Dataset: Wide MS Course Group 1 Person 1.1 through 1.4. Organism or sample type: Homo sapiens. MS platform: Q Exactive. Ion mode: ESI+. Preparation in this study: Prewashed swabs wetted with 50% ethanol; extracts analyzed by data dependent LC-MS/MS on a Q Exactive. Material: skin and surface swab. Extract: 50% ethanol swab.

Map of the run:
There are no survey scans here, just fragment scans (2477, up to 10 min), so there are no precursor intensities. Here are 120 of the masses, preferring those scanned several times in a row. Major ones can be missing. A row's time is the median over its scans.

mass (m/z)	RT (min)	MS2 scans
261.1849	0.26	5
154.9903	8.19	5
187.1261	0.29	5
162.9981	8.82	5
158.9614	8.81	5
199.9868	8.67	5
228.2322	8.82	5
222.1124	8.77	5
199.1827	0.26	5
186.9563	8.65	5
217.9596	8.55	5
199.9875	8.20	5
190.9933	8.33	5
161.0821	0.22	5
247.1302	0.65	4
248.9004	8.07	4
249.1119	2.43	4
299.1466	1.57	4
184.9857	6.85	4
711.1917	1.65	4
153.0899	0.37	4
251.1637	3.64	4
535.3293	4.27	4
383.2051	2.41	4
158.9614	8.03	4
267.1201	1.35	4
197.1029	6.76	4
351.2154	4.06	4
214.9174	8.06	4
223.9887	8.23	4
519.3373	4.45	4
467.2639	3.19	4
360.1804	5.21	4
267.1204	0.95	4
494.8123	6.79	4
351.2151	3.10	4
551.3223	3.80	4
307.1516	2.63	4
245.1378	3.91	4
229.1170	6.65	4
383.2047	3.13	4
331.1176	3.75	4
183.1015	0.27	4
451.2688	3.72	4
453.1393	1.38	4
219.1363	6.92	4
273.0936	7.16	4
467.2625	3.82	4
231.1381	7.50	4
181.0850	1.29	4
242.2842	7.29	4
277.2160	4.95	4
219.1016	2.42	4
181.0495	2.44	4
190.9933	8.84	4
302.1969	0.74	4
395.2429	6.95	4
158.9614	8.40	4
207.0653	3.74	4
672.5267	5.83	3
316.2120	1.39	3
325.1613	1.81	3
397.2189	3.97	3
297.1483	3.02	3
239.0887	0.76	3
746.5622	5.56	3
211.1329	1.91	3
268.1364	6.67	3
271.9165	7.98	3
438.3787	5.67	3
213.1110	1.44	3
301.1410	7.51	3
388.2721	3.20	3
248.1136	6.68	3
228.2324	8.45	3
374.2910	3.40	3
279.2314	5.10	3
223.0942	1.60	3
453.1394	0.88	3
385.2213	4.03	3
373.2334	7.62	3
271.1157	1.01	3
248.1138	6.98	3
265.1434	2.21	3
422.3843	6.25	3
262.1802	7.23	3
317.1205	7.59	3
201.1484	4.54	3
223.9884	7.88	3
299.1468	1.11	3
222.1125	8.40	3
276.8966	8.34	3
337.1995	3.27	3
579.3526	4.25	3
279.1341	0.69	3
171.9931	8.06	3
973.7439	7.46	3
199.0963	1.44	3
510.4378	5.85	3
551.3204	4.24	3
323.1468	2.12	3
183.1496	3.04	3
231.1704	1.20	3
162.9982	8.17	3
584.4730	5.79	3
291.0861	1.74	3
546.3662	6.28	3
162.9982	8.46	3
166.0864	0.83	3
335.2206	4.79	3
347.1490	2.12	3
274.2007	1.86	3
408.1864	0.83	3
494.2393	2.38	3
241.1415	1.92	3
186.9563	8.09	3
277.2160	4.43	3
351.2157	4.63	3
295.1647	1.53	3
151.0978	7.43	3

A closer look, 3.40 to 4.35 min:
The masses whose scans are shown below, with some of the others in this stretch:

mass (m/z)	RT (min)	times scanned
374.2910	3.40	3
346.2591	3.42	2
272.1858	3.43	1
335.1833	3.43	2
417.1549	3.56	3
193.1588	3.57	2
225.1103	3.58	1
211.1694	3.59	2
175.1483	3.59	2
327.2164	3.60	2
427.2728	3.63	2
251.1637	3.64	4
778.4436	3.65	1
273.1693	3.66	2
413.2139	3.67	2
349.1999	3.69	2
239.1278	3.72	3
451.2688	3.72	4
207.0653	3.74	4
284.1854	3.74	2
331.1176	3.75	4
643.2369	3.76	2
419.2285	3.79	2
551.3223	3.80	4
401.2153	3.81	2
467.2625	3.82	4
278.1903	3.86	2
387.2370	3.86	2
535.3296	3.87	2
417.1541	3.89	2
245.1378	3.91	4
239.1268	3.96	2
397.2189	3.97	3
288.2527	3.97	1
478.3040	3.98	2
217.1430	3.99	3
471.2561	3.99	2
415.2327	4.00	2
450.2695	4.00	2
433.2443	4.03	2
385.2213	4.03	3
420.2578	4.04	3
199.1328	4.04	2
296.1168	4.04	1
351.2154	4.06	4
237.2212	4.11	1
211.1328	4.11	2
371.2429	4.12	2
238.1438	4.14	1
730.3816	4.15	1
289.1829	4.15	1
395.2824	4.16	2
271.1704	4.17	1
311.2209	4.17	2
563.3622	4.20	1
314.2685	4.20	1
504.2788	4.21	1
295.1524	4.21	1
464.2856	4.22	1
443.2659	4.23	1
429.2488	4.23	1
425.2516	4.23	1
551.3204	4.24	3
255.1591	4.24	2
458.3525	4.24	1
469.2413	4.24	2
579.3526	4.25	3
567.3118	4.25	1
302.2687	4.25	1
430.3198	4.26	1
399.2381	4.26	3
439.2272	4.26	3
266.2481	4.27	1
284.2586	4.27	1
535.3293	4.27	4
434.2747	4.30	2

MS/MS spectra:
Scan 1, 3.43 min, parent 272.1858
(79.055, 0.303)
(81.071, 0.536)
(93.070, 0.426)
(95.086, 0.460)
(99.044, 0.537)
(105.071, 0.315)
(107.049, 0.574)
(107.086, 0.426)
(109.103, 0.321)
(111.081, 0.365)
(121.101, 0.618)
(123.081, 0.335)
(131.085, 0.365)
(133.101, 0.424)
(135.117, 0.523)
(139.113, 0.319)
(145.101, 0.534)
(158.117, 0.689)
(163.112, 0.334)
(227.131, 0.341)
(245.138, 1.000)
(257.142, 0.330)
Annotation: Ion formula probably C14H26NO4+.

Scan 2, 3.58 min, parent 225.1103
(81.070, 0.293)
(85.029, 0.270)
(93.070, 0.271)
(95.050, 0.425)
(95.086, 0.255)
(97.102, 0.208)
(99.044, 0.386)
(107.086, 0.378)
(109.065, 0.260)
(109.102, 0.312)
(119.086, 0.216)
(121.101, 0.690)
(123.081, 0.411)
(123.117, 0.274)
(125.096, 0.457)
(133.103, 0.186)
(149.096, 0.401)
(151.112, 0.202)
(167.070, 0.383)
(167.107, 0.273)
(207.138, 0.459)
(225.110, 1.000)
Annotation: Ion formula probably C10H18NaO4+.
Peaks: m/z 81.070 C6H9+; m/z 85.029 C4H5O2+; m/z 93.070 C7H9+; m/z 95.050 C6H7O+; m/z 95.086 C7H11+; m/z 97.102 C7H13+; m/z 99.044 C5H7O2+; m/z 107.086 C8H11+; m/z 109.065 C7H9O+; m/z 109.102 C8H13+; m/z 119.086 C9H11+; m/z 121.101 C9H13+; m/z 123.117 C9H15+; m/z 149.096 C10H13O+; m/z 151.112 C10H15O+; m/z 167.107 C10H15O2+; m/z 225.110 precursor

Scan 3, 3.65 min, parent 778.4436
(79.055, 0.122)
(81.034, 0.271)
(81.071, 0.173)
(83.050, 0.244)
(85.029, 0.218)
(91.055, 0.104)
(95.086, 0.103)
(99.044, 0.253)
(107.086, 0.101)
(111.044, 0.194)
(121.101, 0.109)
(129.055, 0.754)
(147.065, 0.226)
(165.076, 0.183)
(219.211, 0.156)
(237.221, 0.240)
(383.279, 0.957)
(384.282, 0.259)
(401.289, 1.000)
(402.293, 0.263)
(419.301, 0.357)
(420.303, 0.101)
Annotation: Small ions: 129.055 C6H9O3+, 121.101 C9H13+, 111.044 C6H7O2+, 107.086 C8H11+, 99.044 C5H7O2+, 95.086 C7H11+, 91.055 C7H7+, 85.029 C4H5O2+, 83.050 C5H7O+, 81.034 C5H5O+, 79.055 C6H7+. No confident formula. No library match.

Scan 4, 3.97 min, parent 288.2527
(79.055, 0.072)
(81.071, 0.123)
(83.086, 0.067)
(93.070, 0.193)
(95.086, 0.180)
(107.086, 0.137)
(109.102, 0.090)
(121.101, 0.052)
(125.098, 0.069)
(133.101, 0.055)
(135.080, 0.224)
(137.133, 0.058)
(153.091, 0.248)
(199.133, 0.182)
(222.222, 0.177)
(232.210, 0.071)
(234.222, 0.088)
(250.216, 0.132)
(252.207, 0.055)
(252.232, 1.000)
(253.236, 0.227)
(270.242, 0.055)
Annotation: Likely formula C16H33NO3 ([M+H]+, ion C16H34NO3+).
Peaks: m/z 79.055 C6H7+; m/z 83.086 C6H11+; m/z 93.070 C7H9+; m/z 95.086 C7H11+; m/z 107.086 C8H11+; m/z 109.102 C8H13+; m/z 121.101 C9H13+; m/z 133.101 C10H13+; m/z 135.080 C9H11O+; m/z 137.133 C10H17+; m/z 153.091 C9H13O2+; m/z 222.222 C15H28N+; m/z 234.222 C16H28N+ (3 H2O lost); m/z 252.232 C16H30NO+ (2 H2O lost); m/z 270.242 C16H32NO2+ (H2O lost)

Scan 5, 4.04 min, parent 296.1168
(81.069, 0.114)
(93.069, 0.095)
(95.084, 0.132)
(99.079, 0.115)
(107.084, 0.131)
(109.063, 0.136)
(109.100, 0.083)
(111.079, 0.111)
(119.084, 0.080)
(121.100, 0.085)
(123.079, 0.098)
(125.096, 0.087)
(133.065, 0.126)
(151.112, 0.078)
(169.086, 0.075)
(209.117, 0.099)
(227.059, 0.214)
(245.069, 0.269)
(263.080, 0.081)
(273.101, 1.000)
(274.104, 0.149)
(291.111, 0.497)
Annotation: Small ions: 151.112 C10H15O+. No confident formula. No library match.

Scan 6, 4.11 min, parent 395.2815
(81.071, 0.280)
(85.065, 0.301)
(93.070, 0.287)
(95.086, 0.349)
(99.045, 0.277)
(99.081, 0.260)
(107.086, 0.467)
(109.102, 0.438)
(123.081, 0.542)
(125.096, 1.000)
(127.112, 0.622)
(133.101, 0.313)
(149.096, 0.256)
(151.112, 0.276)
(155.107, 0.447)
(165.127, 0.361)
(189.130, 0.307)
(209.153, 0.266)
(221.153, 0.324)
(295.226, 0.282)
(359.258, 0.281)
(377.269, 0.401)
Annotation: The ion is C23H39O5+.
Peaks: m/z 81.071 C6H9+; m/z 85.065 C5H9O+; m/z 93.070 C7H9+; m/z 95.086 C7H11+; m/z 99.045 C5H7O2+; m/z 99.081 C6H11O+; m/z 107.086 C8H11+; m/z 109.102 C8H13+; m/z 127.112 C8H15O+; m/z 133.101 C10H13+; m/z 149.096 C10H13O+; m/z 151.112 C10H15O+; m/z 155.107 C9H15O2+; m/z 165.127 C11H17O+; m/z 209.153 C13H21O2+; m/z 221.153 C14H21O2+; m/z 295.226 C18H31O3+; m/z 359.258 C23H35O3+ (2 H2O lost); m/z 377.269 C23H37O4+ (H2O lost)

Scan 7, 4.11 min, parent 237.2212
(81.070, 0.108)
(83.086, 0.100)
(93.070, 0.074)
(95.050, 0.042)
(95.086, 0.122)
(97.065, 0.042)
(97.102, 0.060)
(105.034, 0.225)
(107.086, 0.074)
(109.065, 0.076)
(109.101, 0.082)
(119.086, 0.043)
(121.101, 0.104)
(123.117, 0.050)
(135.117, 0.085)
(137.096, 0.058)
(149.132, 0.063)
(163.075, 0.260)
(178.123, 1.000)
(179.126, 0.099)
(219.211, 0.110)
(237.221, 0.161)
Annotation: Likely formula C16H28O ([M+H]+, ion C16H29O+). Some main peaks are unassigned, so the spectrum may be mixed.

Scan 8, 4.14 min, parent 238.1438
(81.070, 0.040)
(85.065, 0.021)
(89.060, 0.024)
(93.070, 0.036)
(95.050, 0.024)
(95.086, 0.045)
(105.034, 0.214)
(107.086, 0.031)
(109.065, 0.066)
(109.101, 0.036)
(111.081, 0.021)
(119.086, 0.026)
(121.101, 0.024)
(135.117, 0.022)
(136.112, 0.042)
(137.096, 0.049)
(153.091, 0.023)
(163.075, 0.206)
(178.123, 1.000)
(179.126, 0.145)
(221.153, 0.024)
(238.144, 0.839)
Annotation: The ion is C13H20NO3+.
Peaks: m/z 81.070 C6H9+; m/z 95.086 C7H11+; m/z 105.034 C7H5O+; m/z 109.065 C7H9O+; m/z 136.112 C9H14N+; m/z 137.096 C9H13O+; m/z 163.075 C10H11O2+ (C3H9NO lost); m/z 178.123 C11H16NO+ (C2H4O2 lost); m/z 238.144 precursor

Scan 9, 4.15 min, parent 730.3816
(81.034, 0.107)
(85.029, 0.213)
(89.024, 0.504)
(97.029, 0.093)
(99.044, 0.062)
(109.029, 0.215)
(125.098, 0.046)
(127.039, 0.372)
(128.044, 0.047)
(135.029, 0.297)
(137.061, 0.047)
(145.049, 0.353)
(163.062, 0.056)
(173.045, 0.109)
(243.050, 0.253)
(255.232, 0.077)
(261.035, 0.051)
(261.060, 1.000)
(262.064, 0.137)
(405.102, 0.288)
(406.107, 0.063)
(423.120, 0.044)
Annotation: Small ions: 127.039 C6H7O3+, 109.029 C6H5O2+, 99.044 C5H7O2+, 97.029 C5H5O2+, 89.024 C3H5O3+, 85.029 C4H5O2+, 81.034 C5H5O+. Formula candidates: C39H56NO12+ 0.18. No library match.

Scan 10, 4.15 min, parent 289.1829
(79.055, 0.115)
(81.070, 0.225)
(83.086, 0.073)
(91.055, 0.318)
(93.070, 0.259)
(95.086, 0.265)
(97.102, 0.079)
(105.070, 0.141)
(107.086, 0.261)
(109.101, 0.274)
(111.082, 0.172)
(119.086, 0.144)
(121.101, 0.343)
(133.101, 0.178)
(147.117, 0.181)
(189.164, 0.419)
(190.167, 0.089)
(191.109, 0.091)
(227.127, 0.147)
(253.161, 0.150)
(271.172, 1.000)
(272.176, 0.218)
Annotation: Level 4: C15H29O3S+.
Peaks: m/z 79.055 C6H7+; m/z 81.070 C6H9+; m/z 83.086 C6H11+; m/z 91.055 C7H7+; m/z 93.070 C7H9+; m/z 95.086 C7H11+; m/z 97.102 C7H13+; m/z 105.070 C8H9+; m/z 107.086 C8H11+; m/z 109.101 C8H13+; m/z 119.086 C9H11+; m/z 121.101 C9H13+; m/z 133.101 C10H13+; m/z 147.117 C11H15+; m/z 189.164 C14H21+; m/z 191.109 C9H19O2S+ (C6H10O lost); m/z 253.161 C15H25OS+ (2 H2O lost); m/z 271.172 C15H27O2S+ (H2O lost)

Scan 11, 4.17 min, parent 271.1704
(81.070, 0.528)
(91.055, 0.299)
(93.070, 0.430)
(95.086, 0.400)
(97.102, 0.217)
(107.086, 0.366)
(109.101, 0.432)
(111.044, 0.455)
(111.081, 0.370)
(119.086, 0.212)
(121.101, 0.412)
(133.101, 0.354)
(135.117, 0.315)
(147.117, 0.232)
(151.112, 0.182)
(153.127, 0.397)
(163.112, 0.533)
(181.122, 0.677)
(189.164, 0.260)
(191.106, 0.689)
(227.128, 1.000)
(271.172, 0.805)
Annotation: Small ions: 147.117 C11H15+, 135.117 C10H15+, 133.101 C10H13+, 121.101 C9H13+, 119.086 C9H11+, 111.081 C7H11O+, 111.044 C6H7O2+, 109.101 C8H13+, 107.086 C8H11+, 97.102 C7H13+, 95.086 C7H11+, 93.070 C7H9+, 91.055 C7H7+, 81.070 C6H9+. Possible markers: 91.055 (benzyl or tropylium). No confident formula. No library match.

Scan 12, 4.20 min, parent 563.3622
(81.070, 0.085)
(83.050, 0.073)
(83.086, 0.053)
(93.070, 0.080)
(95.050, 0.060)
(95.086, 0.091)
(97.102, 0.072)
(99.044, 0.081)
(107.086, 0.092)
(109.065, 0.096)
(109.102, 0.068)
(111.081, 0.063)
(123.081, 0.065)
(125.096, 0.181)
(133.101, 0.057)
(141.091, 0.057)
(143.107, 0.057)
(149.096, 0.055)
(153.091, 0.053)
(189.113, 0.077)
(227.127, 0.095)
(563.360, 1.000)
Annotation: Small ions: 133.101 C10H13+, 111.081 C7H11O+, 109.102 C8H13+, 109.065 C7H9O+, 107.086 C8H11+, 99.044 C5H7O2+, 97.102 C7H13+, 95.086 C7H11+, 95.050 C6H7O+, 93.070 C7H9+, 83.086 C6H11+, 83.050 C5H7O+, 81.070 C6H9+. Formula candidates: C30H51N4O4S+ 0.12. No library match.

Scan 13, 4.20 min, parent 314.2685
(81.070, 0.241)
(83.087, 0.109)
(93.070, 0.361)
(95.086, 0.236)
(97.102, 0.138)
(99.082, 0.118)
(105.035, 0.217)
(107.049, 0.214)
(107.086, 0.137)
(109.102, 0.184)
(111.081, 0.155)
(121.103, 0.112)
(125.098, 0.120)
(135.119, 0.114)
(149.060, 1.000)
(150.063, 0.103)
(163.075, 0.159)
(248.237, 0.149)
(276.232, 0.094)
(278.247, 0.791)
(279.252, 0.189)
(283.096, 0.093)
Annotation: Likely formula C18H35NO3 ([M+H]+, ion C18H36NO3+).
Peaks: m/z 81.070 C6H9+; m/z 93.070 C7H9+; m/z 95.086 C7H11+; m/z 97.102 C7H13+; m/z 107.049 C7H7O+; m/z 107.086 C8H11+; m/z 109.102 C8H13+; m/z 111.081 C7H11O+; m/z 248.237 C17H30N+; m/z 278.247 C18H32NO+ (2 H2O lost)

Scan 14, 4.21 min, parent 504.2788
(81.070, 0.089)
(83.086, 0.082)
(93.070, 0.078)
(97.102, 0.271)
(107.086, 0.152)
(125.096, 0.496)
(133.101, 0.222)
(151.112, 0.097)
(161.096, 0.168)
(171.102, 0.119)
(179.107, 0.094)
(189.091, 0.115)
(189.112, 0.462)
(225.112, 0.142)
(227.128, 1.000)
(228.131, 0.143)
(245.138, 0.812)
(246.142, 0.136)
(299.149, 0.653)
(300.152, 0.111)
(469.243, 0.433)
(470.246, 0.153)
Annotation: Neutral losses: H2O + NH3 to 469.243. Small ions: 133.101 C10H13+, 107.086 C8H11+, 97.102 C7H13+, 93.070 C7H9+, 83.086 C6H11+, 81.070 C6H9+. Formula candidates: C24H42NO10+ 0.34. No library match.

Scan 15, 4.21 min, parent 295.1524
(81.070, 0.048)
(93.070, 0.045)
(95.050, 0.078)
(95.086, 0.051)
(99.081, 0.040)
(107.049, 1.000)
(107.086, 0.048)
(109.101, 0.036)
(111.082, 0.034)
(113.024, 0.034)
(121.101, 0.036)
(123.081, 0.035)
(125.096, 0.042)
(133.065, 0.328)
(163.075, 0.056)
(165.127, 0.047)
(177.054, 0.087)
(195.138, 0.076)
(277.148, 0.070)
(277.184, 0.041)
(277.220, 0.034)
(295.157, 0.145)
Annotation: Ion formula probably C14H24NaO5+. This ion alone may not settle the call.
Peaks: m/z 81.070 C6H9+; m/z 93.070 C7H9+; m/z 95.050 C6H7O+; m/z 95.086 C7H11+; m/z 107.049 C7H7O+; m/z 107.086 C8H11+; m/z 133.065 C9H9O+; m/z 165.127 C11H17O+; m/z 195.138 C12H19O2+

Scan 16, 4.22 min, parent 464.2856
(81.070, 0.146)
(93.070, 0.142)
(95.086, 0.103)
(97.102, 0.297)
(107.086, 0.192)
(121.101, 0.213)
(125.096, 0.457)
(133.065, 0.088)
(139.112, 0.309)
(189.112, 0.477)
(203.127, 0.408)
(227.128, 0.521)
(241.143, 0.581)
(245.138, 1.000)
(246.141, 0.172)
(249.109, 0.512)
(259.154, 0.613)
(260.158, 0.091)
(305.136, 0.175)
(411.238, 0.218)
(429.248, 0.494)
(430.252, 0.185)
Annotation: Ion formula probably C22H42NO9+.
Peaks: m/z 81.070 C6H9+; m/z 93.070 C7H9+; m/z 95.086 C7H11+; m/z 97.102 C7H13+; m/z 107.086 C8H11+; m/z 121.101 C9H13+; m/z 133.065 C9H9O+; m/z 139.112 C9H15O+; m/z 189.112 C9H17O4+; m/z 203.127 C10H19O4+; m/z 227.128 C12H19O4+; m/z 241.143 C13H21O4+; m/z 245.138 C12H21O5+; m/z 259.154 C13H23O5+; m/z 411.238 C22H35O7+ (2 H2O + NH3 lost); m/z 429.248 C22H37O8+ (H2O + NH3 lost)

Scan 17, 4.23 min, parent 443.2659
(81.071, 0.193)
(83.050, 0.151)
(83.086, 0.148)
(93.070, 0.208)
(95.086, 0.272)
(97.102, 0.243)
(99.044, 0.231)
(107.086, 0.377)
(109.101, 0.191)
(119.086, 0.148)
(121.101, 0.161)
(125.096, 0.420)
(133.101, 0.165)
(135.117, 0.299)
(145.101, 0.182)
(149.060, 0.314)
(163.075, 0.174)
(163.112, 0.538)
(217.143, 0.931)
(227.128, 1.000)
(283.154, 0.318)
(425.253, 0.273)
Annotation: Likely formula C23H38O8 ([M+H]+, ion C23H39O8+).
Peaks: m/z 81.071 C6H9+; m/z 83.050 C5H7O+; m/z 83.086 C6H11+; m/z 93.070 C7H9+; m/z 95.086 C7H11+; m/z 97.102 C7H13+; m/z 99.044 C5H7O2+; m/z 107.086 C8H11+; m/z 109.101 C8H13+; m/z 119.086 C9H11+; m/z 121.101 C9H13+; m/z 133.101 C10H13+; m/z 135.117 C10H15+; m/z 145.101 C11H13+; m/z 149.060 C9H9O2+; m/z 163.075 C10H11O2+; m/z 163.112 C11H15O+; m/z 217.143 C11H21O4+; m/z 227.128 C12H19O4+; m/z 283.154 C15H23O5+; m/z 425.253 C23H37O7+ (H2O lost)

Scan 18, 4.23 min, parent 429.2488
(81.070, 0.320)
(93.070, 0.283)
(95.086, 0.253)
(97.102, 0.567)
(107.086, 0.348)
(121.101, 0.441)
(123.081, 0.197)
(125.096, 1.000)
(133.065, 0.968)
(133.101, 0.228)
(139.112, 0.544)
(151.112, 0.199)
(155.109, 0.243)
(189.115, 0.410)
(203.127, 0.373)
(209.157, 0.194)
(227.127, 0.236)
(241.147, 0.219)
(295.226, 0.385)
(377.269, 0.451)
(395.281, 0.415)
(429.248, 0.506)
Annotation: The ion is C22H37O8+. This scan alone may not settle the call.
Peaks: m/z 81.070 C6H9+; m/z 93.070 C7H9+; m/z 95.086 C7H11+; m/z 97.102 C7H13+; m/z 107.086 C8H11+; m/z 121.101 C9H13+; m/z 133.065 C9H9O+; m/z 133.101 C10H13+; m/z 139.112 C9H15O+; m/z 151.112 C10H15O+; m/z 203.127 C10H19O4+; m/z 227.127 C12H19O4+; m/z 295.226 C18H31O3+; m/z 429.248 precursor

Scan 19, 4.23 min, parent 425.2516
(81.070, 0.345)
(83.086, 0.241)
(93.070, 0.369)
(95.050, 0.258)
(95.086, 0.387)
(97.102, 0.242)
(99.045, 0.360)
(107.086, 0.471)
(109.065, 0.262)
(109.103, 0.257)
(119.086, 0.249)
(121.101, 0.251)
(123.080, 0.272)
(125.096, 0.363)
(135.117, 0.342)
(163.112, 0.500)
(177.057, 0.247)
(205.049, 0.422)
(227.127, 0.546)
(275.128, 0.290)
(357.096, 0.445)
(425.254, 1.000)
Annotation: Ion formula probably C23H37O7+. This scan alone may not settle the call.
Peaks: m/z 81.070 C6H9+; m/z 83.086 C6H11+; m/z 93.070 C7H9+; m/z 95.050 C6H7O+; m/z 95.086 C7H11+; m/z 97.102 C7H13+; m/z 99.045 C5H7O2+; m/z 107.086 C8H11+; m/z 109.065 C7H9O+; m/z 119.086 C9H11+; m/z 121.101 C9H13+; m/z 135.117 C10H15+; m/z 163.112 C11H15O+; m/z 205.049 C11H9O4+; m/z 227.127 C12H19O4+; m/z 425.254 precursor

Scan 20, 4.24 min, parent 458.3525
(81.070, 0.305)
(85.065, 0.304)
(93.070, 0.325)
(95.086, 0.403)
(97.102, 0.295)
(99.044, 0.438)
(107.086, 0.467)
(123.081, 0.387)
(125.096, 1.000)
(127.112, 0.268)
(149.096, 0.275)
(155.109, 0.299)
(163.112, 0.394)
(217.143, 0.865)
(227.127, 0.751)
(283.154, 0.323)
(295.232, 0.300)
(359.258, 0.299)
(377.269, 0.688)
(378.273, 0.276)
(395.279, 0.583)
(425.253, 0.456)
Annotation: Small ions: 127.112 C8H15O+, 107.086 C8H11+, 99.044 C5H7O2+, 97.102 C7H13+, 95.086 C7H11+, 93.070 C7H9+, 85.065 C5H9O+, 81.070 C6H9+. No confident formula. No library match.

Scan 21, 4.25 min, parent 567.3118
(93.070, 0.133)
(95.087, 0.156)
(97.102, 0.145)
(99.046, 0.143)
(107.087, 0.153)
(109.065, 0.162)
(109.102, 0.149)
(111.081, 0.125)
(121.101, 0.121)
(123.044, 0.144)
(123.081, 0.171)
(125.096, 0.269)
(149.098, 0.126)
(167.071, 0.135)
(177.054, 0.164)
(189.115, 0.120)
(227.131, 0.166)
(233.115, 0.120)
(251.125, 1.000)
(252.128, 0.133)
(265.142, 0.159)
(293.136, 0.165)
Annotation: Small ions: 167.071 C9H11O3+, 121.101 C9H13+, 111.081 C7H11O+, 109.102 C8H13+, 109.065 C7H9O+, 97.102 C7H13+, 93.070 C7H9+. No confident formula. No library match.

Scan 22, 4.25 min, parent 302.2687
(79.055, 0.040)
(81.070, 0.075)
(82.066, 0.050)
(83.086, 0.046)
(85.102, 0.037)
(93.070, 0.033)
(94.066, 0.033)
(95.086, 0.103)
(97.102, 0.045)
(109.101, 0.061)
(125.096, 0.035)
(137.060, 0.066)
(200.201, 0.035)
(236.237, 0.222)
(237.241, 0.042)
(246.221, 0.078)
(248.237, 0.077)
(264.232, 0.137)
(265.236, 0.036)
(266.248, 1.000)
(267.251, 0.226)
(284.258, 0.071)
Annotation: Likely formula C17H35NO3 ([M+H]+, ion C17H36NO3+).
Peaks: m/z 81.070 C6H9+; m/z 82.066 C5H8N+; m/z 83.086 C6H11+; m/z 95.086 C7H11+; m/z 97.102 C7H13+; m/z 109.101 C8H13+; m/z 236.237 C16H30N+; m/z 248.237 C17H30N+ (3 H2O lost); m/z 266.248 C17H32NO+ (2 H2O lost); m/z 284.258 C17H34NO2+ (H2O lost)

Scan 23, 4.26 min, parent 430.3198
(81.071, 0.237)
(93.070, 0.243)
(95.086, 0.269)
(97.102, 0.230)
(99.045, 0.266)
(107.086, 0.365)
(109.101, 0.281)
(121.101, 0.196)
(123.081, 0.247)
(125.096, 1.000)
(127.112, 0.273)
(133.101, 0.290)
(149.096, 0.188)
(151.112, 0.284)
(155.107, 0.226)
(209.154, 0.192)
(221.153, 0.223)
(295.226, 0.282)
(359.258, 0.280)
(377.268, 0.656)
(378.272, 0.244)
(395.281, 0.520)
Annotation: Small ions: 151.112 C10H15O+, 133.101 C10H13+, 127.112 C8H15O+, 121.101 C9H13+, 109.101 C8H13+, 107.086 C8H11+, 99.045 C5H7O2+, 97.102 C7H13+, 95.086 C7H11+, 93.070 C7H9+, 81.071 C6H9+. No confident formula. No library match.

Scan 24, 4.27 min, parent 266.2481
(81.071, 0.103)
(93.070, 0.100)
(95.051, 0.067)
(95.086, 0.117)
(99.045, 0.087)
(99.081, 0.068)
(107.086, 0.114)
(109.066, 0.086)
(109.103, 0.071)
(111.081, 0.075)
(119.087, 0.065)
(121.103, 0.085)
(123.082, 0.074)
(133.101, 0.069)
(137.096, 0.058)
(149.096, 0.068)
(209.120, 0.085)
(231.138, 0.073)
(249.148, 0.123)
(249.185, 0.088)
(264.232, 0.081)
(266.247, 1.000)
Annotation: The ion is C17H32NO+. This ion alone may not settle the call.

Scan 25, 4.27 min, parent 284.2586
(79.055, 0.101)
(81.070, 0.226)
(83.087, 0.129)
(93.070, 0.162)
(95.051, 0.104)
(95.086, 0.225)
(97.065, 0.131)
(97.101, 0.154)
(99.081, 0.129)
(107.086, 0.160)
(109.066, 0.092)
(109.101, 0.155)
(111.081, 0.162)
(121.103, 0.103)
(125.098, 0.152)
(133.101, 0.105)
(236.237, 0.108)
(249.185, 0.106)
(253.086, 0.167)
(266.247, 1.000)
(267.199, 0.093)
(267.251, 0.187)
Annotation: Comes out with scan 22, and together they fit one molecule, C17H35NO3, as [M+H]+ there and [M+H-H2O]+ here. The ion is then C17H34NO2+.
Peaks: m/z 79.055 C6H7+; m/z 81.070 C6H9+; m/z 93.070 C7H9+; m/z 95.086 C7H11+; m/z 97.065 C6H9O+; m/z 97.101 C7H13+; m/z 99.081 C6H11O+; m/z 107.086 C8H11+; m/z 109.101 C8H13+; m/z 111.081 C7H11O+; m/z 133.101 C10H13+; m/z 236.237 C16H30N+ (CH4O2 lost); m/z 266.247 C17H32NO+ (H2O lost)

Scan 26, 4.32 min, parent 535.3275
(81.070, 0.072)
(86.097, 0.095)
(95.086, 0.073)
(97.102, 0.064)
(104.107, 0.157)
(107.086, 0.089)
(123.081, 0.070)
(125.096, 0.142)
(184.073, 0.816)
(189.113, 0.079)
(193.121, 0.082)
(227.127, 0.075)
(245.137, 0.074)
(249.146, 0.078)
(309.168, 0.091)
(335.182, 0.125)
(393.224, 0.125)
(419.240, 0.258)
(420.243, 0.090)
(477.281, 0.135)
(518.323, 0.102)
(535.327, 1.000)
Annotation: Small ions: 107.086 C8H11+, 104.107 C5H14NO+, 97.102 C7H13+, 95.086 C7H11+, 86.097 C5H12N+, 81.070 C6H9+. Possible markers: 104.107 (choline). No confident formula. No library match.

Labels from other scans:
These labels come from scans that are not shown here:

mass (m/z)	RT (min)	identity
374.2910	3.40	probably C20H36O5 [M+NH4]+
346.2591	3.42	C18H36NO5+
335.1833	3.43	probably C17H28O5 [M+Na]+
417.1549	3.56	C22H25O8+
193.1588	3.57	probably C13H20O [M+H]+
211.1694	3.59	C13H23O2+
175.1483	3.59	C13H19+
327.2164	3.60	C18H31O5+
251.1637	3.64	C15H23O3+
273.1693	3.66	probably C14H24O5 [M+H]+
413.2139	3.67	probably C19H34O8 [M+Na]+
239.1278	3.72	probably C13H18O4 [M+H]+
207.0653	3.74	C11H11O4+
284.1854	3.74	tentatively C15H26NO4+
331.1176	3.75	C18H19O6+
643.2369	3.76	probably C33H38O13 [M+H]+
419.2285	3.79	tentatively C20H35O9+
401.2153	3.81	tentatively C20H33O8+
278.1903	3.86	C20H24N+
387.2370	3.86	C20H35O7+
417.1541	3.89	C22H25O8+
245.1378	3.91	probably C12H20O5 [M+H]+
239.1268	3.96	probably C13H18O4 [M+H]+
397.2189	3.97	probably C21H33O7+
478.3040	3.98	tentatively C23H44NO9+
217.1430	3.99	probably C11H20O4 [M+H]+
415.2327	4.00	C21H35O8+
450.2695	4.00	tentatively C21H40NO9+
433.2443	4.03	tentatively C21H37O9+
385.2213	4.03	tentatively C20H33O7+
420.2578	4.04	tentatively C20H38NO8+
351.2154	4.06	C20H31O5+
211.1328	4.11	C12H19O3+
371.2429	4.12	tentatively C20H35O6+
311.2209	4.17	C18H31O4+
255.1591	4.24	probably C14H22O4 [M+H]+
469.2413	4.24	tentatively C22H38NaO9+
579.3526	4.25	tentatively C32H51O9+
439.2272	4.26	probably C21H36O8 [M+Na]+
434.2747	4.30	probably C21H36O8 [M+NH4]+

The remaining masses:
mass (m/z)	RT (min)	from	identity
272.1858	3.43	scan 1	tentatively C14H26NO4+
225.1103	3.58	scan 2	tentatively C10H18NaO4+
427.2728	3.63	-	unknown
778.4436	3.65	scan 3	unknown
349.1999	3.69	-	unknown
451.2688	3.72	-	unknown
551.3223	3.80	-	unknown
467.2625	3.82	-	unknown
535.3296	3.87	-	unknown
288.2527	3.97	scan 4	probably C16H33NO3 [M+H]+
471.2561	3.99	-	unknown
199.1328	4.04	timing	probably [M+H-H2O]+ of the molecule that gives 217.1430 (C11H20O4)
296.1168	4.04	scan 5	unknown
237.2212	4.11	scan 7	probably C16H28O [M+H]+ (the spectrum may be mixed)
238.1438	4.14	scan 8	C13H20NO3+
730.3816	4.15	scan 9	unknown
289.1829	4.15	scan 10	C15H29O3S+
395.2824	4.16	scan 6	C23H39O5+
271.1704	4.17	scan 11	unknown
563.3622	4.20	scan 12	unknown
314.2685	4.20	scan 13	probably C18H35NO3 [M+H]+
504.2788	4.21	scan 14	unknown
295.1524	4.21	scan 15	tentatively C14H24NaO5+
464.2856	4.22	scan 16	tentatively C22H42NO9+
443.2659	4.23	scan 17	probably C23H38O8 [M+H]+
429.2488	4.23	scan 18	probably C22H37O8+
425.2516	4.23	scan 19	tentatively C23H37O7+
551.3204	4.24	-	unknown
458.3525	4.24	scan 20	unknown
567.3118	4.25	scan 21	unknown
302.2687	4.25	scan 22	probably C17H35NO3 [M+H]+
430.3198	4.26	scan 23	unknown
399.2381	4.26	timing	probably [M+H-H2O]+ of the molecule that gives 434.2747 (C21H36O8)
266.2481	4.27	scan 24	probably C17H32NO+
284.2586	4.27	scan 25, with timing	probably [M+H-H2O]+ of the molecule that gives 302.2687 (C17H35NO3)
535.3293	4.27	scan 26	unknown

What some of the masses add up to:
- At 3.99 min, 2 masses probably come from one molecule, C11H20O4: 217.1430 [M+H]+ and 199.1328 [M+H-H2O]+.
- At 4.25 min, 2 masses probably come from one molecule, C17H35NO3: 302.2687 [M+H]+ and 284.2586 [M+H-H2O]+.
- At 4.30 min, 2 masses probably come from one molecule, C21H36O8: 434.2747 [M+NH4]+ and 399.2381 [M+H-H2O]+.